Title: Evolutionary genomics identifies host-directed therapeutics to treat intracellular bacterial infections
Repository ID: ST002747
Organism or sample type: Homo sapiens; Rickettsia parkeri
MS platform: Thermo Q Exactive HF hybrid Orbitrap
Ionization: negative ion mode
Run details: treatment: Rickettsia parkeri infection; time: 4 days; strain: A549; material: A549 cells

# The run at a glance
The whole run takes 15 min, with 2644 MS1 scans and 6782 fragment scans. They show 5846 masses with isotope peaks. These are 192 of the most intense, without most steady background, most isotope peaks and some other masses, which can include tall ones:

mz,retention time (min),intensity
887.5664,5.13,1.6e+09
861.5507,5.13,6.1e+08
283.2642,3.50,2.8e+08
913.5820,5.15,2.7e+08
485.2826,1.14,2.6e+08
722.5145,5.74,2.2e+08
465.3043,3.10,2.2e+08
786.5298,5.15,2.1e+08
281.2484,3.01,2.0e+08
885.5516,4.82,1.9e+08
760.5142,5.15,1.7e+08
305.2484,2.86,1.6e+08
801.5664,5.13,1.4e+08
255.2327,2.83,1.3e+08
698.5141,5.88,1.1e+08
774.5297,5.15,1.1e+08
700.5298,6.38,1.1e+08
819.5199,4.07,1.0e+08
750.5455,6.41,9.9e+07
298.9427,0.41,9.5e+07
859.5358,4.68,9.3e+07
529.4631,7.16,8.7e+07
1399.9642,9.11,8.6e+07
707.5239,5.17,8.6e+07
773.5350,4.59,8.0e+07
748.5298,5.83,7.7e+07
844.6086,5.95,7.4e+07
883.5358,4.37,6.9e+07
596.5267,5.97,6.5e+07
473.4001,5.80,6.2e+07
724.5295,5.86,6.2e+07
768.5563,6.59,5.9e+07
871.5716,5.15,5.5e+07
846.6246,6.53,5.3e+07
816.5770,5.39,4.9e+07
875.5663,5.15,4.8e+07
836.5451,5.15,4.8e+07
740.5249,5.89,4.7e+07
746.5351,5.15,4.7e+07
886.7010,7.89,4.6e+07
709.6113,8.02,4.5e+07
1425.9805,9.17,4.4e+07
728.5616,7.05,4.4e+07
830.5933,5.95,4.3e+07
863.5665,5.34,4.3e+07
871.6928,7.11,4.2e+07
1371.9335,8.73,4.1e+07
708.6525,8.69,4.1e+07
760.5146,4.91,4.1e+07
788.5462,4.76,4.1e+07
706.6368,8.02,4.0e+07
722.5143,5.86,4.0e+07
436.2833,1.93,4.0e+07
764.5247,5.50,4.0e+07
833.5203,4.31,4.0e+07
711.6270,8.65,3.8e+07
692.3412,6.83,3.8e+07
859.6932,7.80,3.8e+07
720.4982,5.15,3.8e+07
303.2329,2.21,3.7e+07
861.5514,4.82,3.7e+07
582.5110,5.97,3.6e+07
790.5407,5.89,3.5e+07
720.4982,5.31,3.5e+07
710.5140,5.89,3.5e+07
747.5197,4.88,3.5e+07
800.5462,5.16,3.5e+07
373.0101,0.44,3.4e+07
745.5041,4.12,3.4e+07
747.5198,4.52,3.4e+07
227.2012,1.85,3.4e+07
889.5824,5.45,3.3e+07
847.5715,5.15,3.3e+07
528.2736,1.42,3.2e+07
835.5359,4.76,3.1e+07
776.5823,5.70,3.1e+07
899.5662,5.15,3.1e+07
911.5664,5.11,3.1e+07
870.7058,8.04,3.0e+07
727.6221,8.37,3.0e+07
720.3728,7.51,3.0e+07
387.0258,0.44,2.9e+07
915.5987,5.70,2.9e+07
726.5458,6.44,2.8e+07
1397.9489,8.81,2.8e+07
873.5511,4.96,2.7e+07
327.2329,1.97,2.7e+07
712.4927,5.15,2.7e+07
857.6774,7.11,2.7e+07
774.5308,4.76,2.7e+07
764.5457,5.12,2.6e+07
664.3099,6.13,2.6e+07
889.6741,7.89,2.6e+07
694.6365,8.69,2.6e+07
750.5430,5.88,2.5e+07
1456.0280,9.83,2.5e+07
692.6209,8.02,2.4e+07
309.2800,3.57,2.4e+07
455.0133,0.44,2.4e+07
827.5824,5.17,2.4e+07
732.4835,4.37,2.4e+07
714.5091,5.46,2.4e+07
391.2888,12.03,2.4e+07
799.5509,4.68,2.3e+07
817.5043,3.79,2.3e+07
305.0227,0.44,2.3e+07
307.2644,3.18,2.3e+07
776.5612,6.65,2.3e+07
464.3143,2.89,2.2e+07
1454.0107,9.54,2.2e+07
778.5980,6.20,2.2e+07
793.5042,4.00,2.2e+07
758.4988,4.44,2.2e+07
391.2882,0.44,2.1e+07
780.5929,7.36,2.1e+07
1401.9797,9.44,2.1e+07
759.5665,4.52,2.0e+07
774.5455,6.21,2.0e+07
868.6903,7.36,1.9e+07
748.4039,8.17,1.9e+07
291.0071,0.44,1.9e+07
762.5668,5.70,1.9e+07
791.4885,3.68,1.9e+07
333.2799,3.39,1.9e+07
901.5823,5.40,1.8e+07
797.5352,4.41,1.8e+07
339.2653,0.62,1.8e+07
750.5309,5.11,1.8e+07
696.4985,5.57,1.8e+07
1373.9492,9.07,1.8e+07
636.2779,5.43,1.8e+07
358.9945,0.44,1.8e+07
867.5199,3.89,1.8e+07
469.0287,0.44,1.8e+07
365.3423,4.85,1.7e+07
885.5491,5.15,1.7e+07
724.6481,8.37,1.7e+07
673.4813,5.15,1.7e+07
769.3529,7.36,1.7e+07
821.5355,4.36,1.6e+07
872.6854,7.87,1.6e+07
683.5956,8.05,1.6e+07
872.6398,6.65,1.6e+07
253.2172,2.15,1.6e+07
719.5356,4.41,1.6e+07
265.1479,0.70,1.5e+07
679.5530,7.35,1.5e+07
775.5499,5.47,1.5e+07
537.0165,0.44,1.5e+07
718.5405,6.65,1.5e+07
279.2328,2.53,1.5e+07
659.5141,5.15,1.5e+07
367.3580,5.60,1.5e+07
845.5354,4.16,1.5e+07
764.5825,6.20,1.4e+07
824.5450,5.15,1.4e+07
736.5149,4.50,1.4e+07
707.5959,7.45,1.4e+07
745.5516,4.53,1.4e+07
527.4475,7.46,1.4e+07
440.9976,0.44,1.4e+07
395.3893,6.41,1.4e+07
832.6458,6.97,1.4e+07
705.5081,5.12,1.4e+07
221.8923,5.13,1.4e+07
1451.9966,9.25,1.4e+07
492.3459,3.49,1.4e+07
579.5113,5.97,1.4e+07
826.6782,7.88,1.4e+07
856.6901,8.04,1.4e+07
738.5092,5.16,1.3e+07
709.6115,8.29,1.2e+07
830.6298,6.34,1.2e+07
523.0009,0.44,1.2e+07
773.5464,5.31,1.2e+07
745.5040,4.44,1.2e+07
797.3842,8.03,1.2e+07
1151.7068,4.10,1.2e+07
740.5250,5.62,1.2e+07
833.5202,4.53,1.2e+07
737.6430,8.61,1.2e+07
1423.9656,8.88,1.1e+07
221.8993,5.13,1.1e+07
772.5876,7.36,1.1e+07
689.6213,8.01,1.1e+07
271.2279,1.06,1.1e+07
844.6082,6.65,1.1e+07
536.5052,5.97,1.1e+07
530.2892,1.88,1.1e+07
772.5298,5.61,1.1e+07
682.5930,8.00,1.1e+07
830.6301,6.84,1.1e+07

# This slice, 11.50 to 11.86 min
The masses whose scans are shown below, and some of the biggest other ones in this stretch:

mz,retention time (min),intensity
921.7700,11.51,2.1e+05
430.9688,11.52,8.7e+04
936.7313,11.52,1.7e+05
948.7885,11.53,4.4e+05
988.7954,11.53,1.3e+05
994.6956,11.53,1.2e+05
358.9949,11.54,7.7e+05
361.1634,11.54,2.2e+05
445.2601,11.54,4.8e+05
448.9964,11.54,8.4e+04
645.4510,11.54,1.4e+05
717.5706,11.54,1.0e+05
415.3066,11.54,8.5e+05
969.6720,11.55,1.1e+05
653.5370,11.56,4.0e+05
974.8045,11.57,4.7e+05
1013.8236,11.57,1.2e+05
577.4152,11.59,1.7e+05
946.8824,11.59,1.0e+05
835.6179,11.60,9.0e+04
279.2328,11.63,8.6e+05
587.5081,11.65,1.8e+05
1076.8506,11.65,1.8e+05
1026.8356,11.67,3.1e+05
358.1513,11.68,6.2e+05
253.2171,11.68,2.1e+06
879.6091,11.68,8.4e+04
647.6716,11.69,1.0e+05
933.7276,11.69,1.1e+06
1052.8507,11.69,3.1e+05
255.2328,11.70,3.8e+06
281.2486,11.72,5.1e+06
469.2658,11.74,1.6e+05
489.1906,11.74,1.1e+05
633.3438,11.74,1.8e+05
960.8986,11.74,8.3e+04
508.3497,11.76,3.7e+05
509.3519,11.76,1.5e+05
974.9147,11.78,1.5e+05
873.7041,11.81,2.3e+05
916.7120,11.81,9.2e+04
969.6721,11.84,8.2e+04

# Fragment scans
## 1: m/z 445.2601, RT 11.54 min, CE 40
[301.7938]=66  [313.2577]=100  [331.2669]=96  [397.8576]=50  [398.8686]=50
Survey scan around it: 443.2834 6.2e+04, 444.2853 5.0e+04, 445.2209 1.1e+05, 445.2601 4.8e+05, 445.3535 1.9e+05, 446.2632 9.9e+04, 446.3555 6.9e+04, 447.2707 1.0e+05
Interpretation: Best ion formula, uncertain: C26H37O6-.

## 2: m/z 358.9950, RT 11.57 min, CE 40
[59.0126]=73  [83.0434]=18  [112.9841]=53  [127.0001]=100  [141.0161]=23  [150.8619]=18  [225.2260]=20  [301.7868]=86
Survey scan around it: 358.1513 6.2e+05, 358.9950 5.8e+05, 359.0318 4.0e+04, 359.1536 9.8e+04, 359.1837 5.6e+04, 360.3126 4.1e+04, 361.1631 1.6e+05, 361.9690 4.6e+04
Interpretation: Probably not a sample metabolite as such: salt cluster ion, C8H9O8F3Na3-. Estimated probability 0.96.

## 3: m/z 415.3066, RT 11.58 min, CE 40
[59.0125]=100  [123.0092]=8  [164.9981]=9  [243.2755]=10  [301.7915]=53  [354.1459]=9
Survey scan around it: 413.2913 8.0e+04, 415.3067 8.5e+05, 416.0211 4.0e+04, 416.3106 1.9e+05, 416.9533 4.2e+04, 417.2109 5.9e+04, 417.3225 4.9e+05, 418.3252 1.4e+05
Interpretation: Best ion formula, uncertain: C23H43O6-. A better scan would help confirm this.

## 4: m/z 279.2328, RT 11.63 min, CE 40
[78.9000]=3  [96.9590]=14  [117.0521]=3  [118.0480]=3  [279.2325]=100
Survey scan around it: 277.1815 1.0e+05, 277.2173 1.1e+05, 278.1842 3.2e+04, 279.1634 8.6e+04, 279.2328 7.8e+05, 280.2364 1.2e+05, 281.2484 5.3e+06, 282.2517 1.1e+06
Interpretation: Best ion formula, uncertain: C18H31O2-. A better scan would help confirm this.

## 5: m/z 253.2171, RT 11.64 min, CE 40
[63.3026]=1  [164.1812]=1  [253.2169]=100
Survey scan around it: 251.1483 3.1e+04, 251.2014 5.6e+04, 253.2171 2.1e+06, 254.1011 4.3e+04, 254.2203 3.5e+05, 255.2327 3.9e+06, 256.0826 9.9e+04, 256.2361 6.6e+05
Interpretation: Best ion formula, uncertain: C16H29O2-. A better scan would help confirm this.

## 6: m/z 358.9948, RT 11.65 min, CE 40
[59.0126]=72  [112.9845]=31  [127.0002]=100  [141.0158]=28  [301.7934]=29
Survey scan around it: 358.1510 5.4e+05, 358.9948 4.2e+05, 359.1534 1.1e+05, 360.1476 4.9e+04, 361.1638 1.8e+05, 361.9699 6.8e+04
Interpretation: Probably not a sample metabolite as such: salt cluster ion, C8H9O8F3Na3-. Estimated probability 0.96.

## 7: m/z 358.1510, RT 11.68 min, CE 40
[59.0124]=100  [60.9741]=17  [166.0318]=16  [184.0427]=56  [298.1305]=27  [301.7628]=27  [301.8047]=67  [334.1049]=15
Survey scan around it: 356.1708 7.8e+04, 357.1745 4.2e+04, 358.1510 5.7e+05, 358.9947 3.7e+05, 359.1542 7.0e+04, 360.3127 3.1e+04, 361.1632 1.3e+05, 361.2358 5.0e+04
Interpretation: Best ion formula, uncertain: C16H24NO8-. Much of the strong signal is not assigned to this ion.

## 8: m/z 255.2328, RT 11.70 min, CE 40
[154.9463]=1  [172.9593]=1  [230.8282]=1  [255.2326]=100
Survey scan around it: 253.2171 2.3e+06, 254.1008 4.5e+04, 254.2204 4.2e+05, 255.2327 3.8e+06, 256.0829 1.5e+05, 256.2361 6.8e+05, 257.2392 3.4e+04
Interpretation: Best ion formula, uncertain: C16H31O2-. A better scan would help confirm this.

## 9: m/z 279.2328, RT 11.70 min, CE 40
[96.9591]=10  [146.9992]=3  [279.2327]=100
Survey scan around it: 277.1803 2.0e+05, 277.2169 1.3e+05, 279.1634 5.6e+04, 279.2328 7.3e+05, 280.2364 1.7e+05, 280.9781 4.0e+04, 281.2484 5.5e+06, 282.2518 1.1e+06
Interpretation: Best ion formula, uncertain: C18H31O2-. A better scan would help confirm this.

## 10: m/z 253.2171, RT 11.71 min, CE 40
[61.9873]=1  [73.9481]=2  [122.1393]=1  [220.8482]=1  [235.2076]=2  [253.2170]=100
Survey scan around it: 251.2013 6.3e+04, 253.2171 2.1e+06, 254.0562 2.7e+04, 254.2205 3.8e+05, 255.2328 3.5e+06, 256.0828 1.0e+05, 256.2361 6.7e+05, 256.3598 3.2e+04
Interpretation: Best ion formula, uncertain: C16H29O2-. A better scan would help confirm this.

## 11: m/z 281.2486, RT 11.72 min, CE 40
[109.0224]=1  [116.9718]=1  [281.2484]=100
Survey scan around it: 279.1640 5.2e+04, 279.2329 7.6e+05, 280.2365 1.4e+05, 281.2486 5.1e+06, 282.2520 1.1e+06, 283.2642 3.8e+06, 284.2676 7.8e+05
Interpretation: Best ion formula, uncertain: C18H33O2-. A better scan would help confirm this.

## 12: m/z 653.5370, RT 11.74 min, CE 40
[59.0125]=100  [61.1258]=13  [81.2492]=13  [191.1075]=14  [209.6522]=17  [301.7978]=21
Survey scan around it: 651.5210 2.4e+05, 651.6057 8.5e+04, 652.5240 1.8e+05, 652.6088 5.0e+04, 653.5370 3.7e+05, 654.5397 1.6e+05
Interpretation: Best ion formula, uncertain: C39H73O7-. A better scan would help confirm this.

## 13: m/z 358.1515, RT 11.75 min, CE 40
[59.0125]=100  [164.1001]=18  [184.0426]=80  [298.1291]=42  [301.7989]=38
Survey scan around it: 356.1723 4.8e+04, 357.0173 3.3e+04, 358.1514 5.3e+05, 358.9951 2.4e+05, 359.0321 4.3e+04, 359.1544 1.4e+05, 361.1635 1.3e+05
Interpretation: Best ion formula, uncertain: C16H24NO8-.

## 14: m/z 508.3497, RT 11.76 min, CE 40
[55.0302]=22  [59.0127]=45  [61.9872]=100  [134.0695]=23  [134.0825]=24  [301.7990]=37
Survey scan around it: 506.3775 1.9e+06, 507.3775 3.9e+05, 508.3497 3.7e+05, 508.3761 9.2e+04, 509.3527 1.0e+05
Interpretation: No formula scored well. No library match.

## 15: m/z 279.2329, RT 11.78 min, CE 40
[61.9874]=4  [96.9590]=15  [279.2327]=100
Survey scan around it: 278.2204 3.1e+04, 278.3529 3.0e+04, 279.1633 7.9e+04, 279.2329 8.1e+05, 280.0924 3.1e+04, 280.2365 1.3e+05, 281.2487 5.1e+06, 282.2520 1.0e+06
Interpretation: Ion formula C18H31O2-; adduct and structure open. A better scan would help confirm this.

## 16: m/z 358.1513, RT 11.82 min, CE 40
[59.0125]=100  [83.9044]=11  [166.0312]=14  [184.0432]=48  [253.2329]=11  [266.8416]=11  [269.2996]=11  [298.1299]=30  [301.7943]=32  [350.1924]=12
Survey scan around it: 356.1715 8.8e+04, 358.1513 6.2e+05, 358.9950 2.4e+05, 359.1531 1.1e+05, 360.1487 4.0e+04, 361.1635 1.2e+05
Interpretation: Reads as metal adduct ion. Estimated probability 0.59.

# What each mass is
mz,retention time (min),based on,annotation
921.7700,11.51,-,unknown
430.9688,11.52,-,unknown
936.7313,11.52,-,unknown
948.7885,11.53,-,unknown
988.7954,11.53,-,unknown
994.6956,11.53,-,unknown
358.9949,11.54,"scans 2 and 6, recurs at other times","probably a salt cluster ion (perhaps background, or a peak's tail)"
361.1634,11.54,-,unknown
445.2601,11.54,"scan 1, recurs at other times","tentatively C26H37O6- (perhaps background, or a peak's tail)"
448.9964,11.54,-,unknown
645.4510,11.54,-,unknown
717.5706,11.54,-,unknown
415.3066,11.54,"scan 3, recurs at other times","tentatively C23H43O6- (perhaps background, or a peak's tail)"
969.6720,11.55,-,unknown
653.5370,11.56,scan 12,tentatively C39H73O7-
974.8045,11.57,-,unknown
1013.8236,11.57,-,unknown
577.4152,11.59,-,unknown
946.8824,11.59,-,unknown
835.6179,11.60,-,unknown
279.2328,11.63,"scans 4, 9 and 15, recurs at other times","tentatively C18H31O2- (perhaps background, or a peak's tail)"
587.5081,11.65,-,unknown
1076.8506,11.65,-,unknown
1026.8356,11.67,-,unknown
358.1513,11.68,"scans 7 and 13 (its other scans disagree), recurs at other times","tentatively C16H24NO8- (the spectrum may be mixed) (perhaps background, or a peak's tail)"
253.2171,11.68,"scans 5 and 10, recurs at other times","tentatively C16H29O2- (perhaps background, or a peak's tail)"
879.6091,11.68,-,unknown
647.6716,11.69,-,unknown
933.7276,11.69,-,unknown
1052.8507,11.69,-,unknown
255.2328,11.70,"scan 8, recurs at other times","tentatively C16H31O2- (perhaps background, or a peak's tail)"
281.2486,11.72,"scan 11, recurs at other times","tentatively C18H33O2- (perhaps background, or a peak's tail)"
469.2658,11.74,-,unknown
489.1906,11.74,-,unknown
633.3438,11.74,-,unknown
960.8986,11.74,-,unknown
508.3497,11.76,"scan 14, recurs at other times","unknown (perhaps background, or a peak's tail)"
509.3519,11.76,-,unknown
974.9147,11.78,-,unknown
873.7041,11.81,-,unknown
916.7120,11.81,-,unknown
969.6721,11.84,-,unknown